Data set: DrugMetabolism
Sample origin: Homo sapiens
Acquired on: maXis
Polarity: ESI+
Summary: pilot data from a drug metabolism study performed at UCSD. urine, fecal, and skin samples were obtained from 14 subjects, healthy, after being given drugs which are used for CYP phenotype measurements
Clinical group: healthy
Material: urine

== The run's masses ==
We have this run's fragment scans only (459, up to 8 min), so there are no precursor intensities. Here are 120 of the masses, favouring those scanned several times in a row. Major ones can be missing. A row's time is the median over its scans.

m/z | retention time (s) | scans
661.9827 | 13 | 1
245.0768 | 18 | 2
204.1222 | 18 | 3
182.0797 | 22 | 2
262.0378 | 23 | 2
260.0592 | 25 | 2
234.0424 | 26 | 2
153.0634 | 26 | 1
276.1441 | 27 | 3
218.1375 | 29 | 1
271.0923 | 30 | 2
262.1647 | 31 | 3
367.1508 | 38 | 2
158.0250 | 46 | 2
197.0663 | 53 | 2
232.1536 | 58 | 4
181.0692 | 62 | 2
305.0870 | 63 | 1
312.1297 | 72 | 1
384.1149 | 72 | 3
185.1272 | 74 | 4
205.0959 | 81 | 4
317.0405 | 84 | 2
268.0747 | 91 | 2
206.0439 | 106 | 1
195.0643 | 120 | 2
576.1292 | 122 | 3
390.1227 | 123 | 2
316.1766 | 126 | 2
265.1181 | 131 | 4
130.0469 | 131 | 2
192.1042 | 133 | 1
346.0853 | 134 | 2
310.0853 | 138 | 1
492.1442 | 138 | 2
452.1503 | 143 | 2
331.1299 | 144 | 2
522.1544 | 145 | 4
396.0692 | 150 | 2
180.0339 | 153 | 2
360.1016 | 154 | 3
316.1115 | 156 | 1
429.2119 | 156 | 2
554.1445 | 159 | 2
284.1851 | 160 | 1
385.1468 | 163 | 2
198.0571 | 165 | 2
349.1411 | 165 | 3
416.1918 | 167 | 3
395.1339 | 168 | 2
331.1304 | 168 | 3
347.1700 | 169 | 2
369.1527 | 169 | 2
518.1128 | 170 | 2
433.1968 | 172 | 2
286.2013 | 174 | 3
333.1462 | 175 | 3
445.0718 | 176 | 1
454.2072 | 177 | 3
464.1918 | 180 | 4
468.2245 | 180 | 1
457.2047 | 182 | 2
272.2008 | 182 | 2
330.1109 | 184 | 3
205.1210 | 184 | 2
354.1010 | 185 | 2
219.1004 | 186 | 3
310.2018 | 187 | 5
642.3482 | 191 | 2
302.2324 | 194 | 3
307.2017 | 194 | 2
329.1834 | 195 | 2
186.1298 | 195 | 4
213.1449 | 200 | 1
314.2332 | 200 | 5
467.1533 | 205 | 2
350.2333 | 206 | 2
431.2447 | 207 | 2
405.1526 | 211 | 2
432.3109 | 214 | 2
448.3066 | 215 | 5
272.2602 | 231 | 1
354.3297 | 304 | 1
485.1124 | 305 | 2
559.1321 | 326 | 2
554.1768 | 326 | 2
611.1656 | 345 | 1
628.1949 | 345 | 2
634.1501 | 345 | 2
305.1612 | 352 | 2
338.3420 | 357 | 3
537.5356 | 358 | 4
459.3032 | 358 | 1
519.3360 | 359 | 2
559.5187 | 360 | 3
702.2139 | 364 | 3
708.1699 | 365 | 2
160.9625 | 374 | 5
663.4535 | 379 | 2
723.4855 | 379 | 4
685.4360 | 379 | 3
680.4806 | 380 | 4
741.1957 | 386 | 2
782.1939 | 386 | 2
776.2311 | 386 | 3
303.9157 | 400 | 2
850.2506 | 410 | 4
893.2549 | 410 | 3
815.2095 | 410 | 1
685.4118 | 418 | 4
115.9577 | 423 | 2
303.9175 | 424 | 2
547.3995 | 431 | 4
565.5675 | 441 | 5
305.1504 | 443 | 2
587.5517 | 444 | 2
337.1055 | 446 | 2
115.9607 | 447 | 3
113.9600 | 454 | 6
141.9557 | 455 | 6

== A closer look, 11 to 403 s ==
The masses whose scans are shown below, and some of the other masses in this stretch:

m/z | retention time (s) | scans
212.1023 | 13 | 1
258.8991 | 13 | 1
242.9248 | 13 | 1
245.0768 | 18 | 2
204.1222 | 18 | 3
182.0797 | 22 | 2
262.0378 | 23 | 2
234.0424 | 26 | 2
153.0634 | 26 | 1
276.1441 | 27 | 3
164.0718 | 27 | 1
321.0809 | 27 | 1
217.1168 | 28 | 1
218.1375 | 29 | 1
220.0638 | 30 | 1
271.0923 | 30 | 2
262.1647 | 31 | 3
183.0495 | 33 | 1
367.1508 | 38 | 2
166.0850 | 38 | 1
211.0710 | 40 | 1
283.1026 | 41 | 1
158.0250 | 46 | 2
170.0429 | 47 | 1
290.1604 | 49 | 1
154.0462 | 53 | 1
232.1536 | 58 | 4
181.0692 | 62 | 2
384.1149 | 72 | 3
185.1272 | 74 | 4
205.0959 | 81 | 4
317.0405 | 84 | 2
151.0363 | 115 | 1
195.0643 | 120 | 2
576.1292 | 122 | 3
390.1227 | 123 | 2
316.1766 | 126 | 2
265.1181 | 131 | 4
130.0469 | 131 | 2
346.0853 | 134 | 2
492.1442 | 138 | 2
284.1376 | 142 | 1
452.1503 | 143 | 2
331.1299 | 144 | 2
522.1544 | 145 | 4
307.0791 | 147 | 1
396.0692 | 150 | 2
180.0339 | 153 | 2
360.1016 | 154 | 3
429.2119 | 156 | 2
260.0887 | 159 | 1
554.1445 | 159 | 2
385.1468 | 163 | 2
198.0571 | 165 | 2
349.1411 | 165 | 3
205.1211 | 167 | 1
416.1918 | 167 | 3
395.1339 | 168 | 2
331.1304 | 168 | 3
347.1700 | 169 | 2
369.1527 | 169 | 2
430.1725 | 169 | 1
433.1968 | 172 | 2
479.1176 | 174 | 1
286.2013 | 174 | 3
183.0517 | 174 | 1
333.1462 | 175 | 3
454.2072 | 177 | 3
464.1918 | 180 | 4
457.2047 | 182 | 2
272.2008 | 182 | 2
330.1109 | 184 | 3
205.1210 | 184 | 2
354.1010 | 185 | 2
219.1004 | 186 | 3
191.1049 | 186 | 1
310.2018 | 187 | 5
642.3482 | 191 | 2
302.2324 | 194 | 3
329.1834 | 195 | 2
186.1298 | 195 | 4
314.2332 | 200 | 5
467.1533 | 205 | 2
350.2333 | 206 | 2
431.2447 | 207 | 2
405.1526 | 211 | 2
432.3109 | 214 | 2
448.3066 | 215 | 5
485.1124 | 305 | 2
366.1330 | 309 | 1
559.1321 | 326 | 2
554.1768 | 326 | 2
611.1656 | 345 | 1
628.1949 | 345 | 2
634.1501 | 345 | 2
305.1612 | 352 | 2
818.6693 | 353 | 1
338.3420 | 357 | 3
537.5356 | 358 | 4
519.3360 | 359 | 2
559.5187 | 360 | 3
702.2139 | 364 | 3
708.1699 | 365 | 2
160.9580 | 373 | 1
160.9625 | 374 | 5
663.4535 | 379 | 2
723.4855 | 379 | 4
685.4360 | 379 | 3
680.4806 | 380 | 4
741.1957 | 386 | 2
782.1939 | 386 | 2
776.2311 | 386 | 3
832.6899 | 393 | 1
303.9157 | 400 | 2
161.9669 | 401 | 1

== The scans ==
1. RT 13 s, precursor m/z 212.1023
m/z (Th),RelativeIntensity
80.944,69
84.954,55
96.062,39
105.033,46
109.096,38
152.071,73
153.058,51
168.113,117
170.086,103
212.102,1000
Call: Composition C9H14N3O3+; not identified further. A better scan would help confirm this.

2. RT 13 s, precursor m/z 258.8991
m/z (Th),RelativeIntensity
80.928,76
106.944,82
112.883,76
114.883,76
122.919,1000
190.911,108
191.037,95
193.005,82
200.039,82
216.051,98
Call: Likely inorganic or metal-containing ion. A better scan would help confirm this.

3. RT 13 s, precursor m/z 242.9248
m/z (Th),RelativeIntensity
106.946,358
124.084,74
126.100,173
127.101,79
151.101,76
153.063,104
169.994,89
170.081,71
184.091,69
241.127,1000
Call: Likely inorganic or metal-containing ion. A better scan would help confirm this.

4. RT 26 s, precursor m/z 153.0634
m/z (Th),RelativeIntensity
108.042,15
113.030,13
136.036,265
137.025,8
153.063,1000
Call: Best ion formula, uncertain: C5H10N2NaO2+. A better scan would help confirm this.
Fragment ions:
  m/z 108.042 C4H7NNaO+ loss of CH3NO
  m/z 113.030 C2H6N2NaO2+ loss of C3H4
  m/z 136.036 C5H7NNaO2+ loss of NH3
  m/z 153.063 precursor

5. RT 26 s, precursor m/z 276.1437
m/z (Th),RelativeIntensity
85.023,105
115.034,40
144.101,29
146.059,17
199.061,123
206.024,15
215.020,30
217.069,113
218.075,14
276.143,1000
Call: A weak lead: CAR 5:1;O2, C12H21NO6, [M+H]+.
Fragment ions:
  m/z 144.101 C7H14NO2+
  m/z 146.059 C9H8NO+
  m/z 199.061 C9H11O5+
  m/z 217.069 C9H13O6+ loss of C3H9N
  m/z 276.143 precursor

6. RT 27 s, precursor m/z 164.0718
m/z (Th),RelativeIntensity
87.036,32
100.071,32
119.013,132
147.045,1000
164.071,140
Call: Ranked ion formulas (unconfirmed): C9H10NO2+, score 0.88. Top candidate: [M+H]+ of C9H9NO2. Neutral losses: NH3 to 147.045, C2H7N to 119.013.

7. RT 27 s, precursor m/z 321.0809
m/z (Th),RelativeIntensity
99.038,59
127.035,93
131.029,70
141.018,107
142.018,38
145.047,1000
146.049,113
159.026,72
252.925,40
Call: C12H17O10+; most likely C12H16O10 as [M+H]+. No structure assigned. Some main peaks are unassigned, so the spectrum may be mixed.

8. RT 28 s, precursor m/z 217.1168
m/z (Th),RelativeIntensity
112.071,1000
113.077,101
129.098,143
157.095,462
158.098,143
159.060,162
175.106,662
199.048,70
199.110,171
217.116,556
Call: Likely 2,5-Bis(acetylamino)pentanoic acid, CC(=O)NCCCC(NC(C)=O)C(=O)O (C9H16N2O4, [M+H]+).

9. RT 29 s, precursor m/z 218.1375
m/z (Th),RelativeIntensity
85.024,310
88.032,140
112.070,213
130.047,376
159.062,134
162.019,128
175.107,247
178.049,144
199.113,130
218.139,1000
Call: Composition C10H20NO4+; not identified further. A better scan would help confirm this. Some main peaks are unassigned, so the spectrum may be mixed.

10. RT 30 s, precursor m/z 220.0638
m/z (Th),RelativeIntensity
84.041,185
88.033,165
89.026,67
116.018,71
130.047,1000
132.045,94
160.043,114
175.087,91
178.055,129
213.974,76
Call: Composition C8H14NO4S+; not identified further. A better scan would help confirm this. Some main peaks are unassigned, so the spectrum may be mixed.

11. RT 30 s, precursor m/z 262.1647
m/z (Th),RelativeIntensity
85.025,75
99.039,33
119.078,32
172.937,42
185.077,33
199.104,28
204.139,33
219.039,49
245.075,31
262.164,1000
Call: Best ion formula, uncertain: C12H24NO5+. A better scan would help confirm this.

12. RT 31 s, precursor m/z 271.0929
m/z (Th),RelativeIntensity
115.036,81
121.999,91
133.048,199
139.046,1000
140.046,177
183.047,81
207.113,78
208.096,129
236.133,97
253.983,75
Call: C11H15N2O6+; most likely C11H14N2O6 as [M+H]+. No structure assigned. A better scan would help confirm this.
Chance of each structure for C11H14N2O6 [M+H]+:
  1 Beta-ribofuranosylpyridin-4-one 3-carboxamide, NC(=O)c1cn(C2OC(CO)C(O)C2O)ccc1=O (13%)
  NC(=O)c1cccn(C2OC(CO)C(O)C2O)c1=O (5%)
  none of these (82%)
Fragment ions:
  m/z 133.048 C5H9O4+

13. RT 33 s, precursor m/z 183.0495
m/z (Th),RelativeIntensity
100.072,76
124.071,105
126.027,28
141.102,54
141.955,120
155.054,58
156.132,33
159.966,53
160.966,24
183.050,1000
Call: Best ion formula, uncertain: C6H7N4O3+. A better scan would help confirm this.

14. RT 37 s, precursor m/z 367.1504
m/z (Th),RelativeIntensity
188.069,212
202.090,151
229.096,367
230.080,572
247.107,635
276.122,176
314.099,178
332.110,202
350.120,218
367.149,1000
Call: Tentatively Tryptophan 2-C-mannoside, NC(Cc1c(C2OC(CO)C(O)C(O)C2O)[nH]c2ccccc12)C(=O)O or a related isomer (C17H22N2O7, [M+H]+).
Chance of each structure for C17H22N2O7 [M+H]+:
  Tryptophan 2-C-mannoside, NC(Cc1c(C2OC(CO)C(O)C(O)C2O)[nH]c2ccccc12)C(=O)O (39%)
  O=C(O)C1Cc2c([nH]c3ccccc23)C(C(O)C(O)C(O)C(O)CO)N1 (9%)
  none of these (52%)
Fragment ions:
  m/z 188.069 C11H10NO2+
  m/z 229.096 C13H13N2O2+
  m/z 230.080 C13H12NO3+
  m/z 247.107 C13H15N2O3+
  m/z 276.122 C15H18NO4+ loss of C2H5NO3
  m/z 314.099 C17H16NO5+ loss of 2 H2O + NH3
  m/z 332.110 C17H18NO6+ loss of H2O + NH3
  m/z 350.120 C17H20NO7+ loss of NH3

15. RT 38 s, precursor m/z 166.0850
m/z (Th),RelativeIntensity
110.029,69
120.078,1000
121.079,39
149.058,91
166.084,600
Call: Best ion formula, uncertain: C9H12NO2+. A better scan would help confirm this.

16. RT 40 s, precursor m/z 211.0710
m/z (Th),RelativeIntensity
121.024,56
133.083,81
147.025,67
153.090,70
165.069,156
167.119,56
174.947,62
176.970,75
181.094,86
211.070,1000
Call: Composition C9H11N2O4+; not identified further. A better scan would help confirm this.

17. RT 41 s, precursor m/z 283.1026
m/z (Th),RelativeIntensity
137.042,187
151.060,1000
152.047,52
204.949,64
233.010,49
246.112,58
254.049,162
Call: Composition C11H15N4O5+; not identified further. A better scan would help confirm this.
Fragment ions:
  m/z 151.060 C6H7N4O+

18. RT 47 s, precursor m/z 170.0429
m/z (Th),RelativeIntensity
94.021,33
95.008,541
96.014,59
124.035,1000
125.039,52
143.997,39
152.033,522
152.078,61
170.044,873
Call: Best ion formula, uncertain: C7H8NO4+. A better scan would help confirm this.

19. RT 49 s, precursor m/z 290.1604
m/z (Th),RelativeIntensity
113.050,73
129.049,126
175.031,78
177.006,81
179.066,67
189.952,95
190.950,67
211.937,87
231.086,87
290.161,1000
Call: Composition C13H24NO6+; not identified further. A better scan would help confirm this.

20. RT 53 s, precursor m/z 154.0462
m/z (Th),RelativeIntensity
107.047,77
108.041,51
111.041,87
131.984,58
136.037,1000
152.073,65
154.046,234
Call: Ranked ion formulas (unconfirmed): C5H9NNaO3+, score 0.11.

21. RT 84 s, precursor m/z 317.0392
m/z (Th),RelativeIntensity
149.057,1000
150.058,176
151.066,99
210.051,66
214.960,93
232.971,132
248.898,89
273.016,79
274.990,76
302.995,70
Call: Ranked ion formulas (unconfirmed): C15H13N2O2S2+, score 0.20.

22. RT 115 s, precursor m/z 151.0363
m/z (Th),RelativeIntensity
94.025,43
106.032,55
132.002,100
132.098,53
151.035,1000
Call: Best ion formula, uncertain: C6H8NaO3+. Another ion of the same compound would help confirm this.

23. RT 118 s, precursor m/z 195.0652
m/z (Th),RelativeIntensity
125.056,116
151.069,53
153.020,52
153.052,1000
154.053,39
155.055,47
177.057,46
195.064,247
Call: Tentatively Vanillin acetate, COc1cc(C=O)ccc1OC(C)=O or a related isomer (C10H10O4, [M+H]+).
Chance of each structure for C10H10O4 [M+H]+:
  Vanillin acetate, COc1cc(C=O)ccc1OC(C)=O (21%)
  none of these (79%)
Fragment ions:
  m/z 153.052 C8H9O3+ loss of C2H2O
  m/z 195.064 precursor

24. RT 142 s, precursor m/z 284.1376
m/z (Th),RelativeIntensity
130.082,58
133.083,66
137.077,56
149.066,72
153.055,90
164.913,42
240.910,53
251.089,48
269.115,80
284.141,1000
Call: Composition C16H18N3O2+; not identified further. A better scan would help confirm this.

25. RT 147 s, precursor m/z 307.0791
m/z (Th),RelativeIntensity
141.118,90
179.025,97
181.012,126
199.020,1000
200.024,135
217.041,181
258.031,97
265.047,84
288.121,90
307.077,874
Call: Tentatively P-cresol glucuronide, Cc1ccc(OC2OC(C(=O)O)C(O)C(O)C2O)cc1 or a related isomer (C13H16O7, [M+Na]+). A better scan would help confirm this.
Chance of each structure for C13H16O7 [M+Na]+:
  P-cresol glucuronide, Cc1ccc(OC2OC(C(=O)O)C(O)C(O)C2O)cc1 (27%)
  3,4,5-trihydroxy-6-(3-methylphenoxy)oxane-2-carboxylic acid, Cc1cccc(OC2OC(C(=O)O)C(O)C(O)C2O)c1 (in silico) (5%)
  none of these (68%)
Fragment ions:
  m/z 181.012 C8H5O5+
  m/z 199.020 C6H8NaO6+
  m/z 307.077 precursor

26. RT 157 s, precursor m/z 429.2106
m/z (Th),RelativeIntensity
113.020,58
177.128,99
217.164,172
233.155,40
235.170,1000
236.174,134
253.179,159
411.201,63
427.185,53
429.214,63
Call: Best ion formula, uncertain: C21H33O9+.
Fragment ions:
  m/z 177.128 C12H17O+
  m/z 235.170 C15H23O2+
  m/z 253.179 C15H25O3+
  m/z 411.201 C21H31O8+ loss of H2O
  m/z 429.214 precursor

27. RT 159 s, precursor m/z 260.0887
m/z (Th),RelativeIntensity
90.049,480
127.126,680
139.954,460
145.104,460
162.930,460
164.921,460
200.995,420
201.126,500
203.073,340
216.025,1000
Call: Composition C12H15NNaO4+; not identified further. Another ion of the same compound would help confirm this. Some main peaks are unassigned, so the spectrum may be mixed.

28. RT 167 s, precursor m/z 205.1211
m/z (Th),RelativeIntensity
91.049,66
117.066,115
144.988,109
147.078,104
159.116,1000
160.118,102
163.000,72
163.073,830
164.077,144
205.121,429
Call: Ranked ion formulas (unconfirmed): C13H17O2+, score 0.69. Under C13H17O2+: fragment formulas: 163.073 C10H11O2+, 159.116 C12H15+. Neutral losses: C3H6 to 163.073, CH2O2 to 159.116.

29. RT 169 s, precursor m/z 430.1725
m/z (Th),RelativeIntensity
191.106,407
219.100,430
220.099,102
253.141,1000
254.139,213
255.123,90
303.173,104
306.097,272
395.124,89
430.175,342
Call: Best ion formula, uncertain: C19H28NO10+. A better scan would help confirm this.
Fragment ions:
  m/z 191.106 C12H15O2+
  m/z 219.100 C13H15O3+
  m/z 253.141 C14H21O4+
  m/z 254.139 C13H20NO4+
  m/z 255.123 C13H19O5+

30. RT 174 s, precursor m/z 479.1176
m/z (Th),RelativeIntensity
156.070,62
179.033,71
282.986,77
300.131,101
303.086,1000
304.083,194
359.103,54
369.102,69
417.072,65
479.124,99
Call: Best ion formula, uncertain: C22H23O12+.
Fragment ions:
  m/z 179.033 C9H7O4+
  m/z 303.086 C16H15O6+

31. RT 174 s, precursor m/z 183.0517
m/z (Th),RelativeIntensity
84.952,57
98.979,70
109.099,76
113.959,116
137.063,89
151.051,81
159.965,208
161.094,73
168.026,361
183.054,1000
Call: Likely inorganic or metal-containing ion. A better scan would help confirm this.

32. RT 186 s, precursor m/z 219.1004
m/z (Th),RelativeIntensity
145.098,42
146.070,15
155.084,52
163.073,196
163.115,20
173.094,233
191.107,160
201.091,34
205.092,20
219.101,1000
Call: Composition C13H15O3+; not identified further. A better scan would help confirm this.
Fragment ions:
  m/z 155.084 C12H11+ loss of CH2O2 + H2O
  m/z 173.094 C12H13O+ loss of CH2O2
  m/z 191.107 C12H15O2+ loss of CO
  m/z 201.091 C13H13O2+ loss of H2O
  m/z 219.101 precursor

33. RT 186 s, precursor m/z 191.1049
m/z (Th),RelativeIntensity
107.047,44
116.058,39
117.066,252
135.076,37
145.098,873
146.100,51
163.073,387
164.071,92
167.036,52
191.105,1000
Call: Composition C12H15O2+; not identified further. A better scan would help confirm this.

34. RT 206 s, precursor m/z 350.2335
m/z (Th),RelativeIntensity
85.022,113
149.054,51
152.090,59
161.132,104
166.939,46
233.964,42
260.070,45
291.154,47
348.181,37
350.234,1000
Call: Composition C20H32NO4+; not identified further. A better scan would help confirm this.

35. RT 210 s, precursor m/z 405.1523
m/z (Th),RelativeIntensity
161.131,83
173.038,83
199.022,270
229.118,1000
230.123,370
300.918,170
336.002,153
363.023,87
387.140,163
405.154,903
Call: Best ion formula, uncertain: C19H26NaO8+.
Fragment ions:
  m/z 161.131 C12H17+
  m/z 229.118 C13H18NaO2+
  m/z 387.140 C19H24NaO7+ loss of H2O

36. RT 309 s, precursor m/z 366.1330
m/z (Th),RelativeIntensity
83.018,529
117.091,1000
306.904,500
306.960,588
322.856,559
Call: Best ion formula, uncertain: C21H20NO5+.

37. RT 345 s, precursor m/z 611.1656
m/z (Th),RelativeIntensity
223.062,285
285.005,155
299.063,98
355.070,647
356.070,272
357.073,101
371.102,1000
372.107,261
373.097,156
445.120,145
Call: Best ion formula, uncertain: C27H31O16+. Another ion of the same compound would help confirm this.

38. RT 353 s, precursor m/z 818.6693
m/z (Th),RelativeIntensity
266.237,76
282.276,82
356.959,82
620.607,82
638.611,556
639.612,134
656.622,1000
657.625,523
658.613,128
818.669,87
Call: Probably HexCer 40:0;O4, C46H91NO10, as [M+H]+.
Fragment ions:
  m/z 282.276 C18H36NO+
  m/z 620.607 C44H78N+
  m/z 638.611 C40H80NO4+
  m/z 656.622 C40H82NO5+
  m/z 658.613 C43H80NO3+
  m/z 818.669 precursor

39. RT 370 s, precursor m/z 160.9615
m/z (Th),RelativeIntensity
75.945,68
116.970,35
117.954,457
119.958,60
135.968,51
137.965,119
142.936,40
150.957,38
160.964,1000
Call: Likely inorganic or metal-containing ion. A better scan would help confirm this.

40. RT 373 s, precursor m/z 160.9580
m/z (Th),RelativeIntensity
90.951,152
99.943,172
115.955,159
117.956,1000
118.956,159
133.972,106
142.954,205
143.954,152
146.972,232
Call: Likely inorganic or metal-containing ion. A better scan would help confirm this.

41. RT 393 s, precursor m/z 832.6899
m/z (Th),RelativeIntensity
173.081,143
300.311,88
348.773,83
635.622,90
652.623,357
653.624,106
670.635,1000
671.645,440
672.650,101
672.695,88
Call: Best ion formula, uncertain: C47H94NO10+.
Fragment ions:
  m/z 173.081 C8H13O4+
  m/z 652.623 C41H82NO4+
  m/z 670.635 C41H84NO5+
  m/z 671.645 C42H87O5+

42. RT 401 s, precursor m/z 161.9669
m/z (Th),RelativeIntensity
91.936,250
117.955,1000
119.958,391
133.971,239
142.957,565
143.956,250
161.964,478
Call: Neutral losses: H2O to 143.956, CO to 133.971.

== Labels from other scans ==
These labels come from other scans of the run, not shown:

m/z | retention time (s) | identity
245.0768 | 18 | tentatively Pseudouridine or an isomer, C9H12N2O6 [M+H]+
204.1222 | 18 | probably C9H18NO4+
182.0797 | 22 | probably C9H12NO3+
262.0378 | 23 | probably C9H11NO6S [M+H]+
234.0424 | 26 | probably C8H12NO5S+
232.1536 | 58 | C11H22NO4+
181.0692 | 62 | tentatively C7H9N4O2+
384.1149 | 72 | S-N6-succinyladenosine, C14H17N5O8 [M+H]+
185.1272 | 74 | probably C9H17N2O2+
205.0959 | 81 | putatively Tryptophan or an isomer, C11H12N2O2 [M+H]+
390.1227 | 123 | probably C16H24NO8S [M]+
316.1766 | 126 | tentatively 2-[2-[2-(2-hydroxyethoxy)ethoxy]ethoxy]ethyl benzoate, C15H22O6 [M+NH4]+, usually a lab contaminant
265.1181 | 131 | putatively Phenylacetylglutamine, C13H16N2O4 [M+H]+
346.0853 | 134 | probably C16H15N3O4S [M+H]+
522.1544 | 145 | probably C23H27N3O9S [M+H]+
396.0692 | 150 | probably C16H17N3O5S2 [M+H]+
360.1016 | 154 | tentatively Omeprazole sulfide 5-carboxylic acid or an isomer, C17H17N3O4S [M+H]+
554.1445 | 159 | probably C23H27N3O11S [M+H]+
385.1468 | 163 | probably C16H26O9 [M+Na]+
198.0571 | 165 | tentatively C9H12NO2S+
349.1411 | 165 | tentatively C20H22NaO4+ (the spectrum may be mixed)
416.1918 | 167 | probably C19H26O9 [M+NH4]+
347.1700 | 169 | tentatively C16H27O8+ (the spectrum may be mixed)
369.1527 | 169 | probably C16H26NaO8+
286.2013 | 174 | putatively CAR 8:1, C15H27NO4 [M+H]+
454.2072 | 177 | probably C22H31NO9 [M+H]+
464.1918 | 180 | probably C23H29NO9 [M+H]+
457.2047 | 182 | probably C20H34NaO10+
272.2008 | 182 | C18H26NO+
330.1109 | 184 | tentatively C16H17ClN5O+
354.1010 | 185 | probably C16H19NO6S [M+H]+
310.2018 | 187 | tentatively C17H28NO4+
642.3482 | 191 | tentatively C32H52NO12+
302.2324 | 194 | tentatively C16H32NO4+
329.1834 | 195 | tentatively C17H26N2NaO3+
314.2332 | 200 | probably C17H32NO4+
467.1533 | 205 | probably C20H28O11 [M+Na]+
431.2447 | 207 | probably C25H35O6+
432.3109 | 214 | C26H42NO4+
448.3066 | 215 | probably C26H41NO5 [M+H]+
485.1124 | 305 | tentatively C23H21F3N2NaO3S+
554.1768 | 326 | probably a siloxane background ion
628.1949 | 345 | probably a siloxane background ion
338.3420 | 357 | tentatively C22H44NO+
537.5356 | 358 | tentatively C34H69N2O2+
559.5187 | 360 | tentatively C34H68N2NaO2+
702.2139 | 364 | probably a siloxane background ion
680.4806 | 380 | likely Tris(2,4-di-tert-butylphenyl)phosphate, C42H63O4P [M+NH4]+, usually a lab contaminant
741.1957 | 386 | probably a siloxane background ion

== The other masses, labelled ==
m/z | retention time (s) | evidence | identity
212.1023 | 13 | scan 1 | probably C9H14N3O3+
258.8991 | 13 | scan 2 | probably an inorganic or metal-containing ion
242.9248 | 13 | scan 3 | probably an inorganic or metal-containing ion
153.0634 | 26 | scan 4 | tentatively C5H10N2NaO2+
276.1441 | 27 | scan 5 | tentatively CAR 5:1;O2, C12H21NO6 [M+H]+
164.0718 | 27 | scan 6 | no label
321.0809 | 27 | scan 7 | probably C12H16O10 [M+H]+ (the spectrum may be mixed)
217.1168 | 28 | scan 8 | likely 2,5-Bis(acetylamino)pentanoic acid, C9H16N2O4 [M+H]+
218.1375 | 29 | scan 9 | probably C10H20NO4+ (the spectrum may be mixed)
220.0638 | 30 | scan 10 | probably C8H14NO4S+ (the spectrum may be mixed)
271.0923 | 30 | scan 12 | probably C11H14N2O6 [M+H]+
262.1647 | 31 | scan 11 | tentatively C12H24NO5+
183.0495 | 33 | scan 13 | tentatively C6H7N4O3+
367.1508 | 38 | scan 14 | tentatively Tryptophan 2-C-mannoside or an isomer, C17H22N2O7 [M+H]+
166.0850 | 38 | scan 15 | tentatively C9H12NO2+
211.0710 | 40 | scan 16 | probably C9H11N2O4+
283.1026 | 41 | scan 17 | probably C11H15N4O5+
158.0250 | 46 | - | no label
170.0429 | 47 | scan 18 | tentatively C7H8NO4+
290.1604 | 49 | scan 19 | probably C13H24NO6+
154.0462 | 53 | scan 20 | no label
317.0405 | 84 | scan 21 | no label
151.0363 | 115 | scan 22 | tentatively C6H8NaO3+
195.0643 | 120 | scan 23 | tentatively Vanillin acetate or an isomer, C10H10O4 [M+H]+
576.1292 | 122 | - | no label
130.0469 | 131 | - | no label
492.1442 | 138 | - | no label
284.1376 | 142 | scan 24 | probably C16H18N3O2+
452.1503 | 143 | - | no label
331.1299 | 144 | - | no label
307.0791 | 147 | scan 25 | tentatively P-cresol glucuronide or an isomer, C13H16O7 [M+Na]+
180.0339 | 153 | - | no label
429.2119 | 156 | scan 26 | tentatively C21H33O9+
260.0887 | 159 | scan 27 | probably C12H15NNaO4+ (the spectrum may be mixed)
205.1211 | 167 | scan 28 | no label
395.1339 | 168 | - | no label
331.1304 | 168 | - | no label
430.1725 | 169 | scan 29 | tentatively C19H28NO10+
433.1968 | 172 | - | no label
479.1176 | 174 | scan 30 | tentatively C22H23O12+
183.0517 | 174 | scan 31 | probably an inorganic or metal-containing ion
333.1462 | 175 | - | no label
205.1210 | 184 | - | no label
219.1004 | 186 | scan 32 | probably C13H15O3+
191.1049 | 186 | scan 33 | probably C12H15O2+
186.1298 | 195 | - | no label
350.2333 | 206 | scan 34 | probably C20H32NO4+
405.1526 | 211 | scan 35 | tentatively C19H26NaO8+
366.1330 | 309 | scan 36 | tentatively C21H20NO5+
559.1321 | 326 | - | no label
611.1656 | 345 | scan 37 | tentatively C27H31O16+
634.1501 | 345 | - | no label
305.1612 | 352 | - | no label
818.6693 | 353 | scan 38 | likely HexCer 40:0;O4, C46H91NO10 [M+H]+
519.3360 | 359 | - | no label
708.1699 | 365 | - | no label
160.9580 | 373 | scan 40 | probably an inorganic or metal-containing ion
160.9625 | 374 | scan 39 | probably an inorganic or metal-containing ion
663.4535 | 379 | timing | probably [M+H]+ of the molecule that gives 680.4806 (likely Tris(2,4-di-tert-butylphenyl)phosphate), usually a lab contaminant
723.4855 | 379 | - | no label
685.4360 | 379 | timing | probably [M+Na]+ of the molecule that gives 680.4806 (likely Tris(2,4-di-tert-butylphenyl)phosphate), usually a lab contaminant
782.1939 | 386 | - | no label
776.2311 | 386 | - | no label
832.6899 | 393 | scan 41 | tentatively C47H94NO10+
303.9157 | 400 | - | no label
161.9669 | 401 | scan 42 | no label

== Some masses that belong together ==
- At 380 s, 3 masses probably come from one molecule, likely Tris(2,4-di-tert-butylphenyl)phosphate (C42H63O4P), usually a lab contaminant: 680.4806 [M+NH4]+, 663.4535 [M+H]+ and 685.4360 [M+Na]+.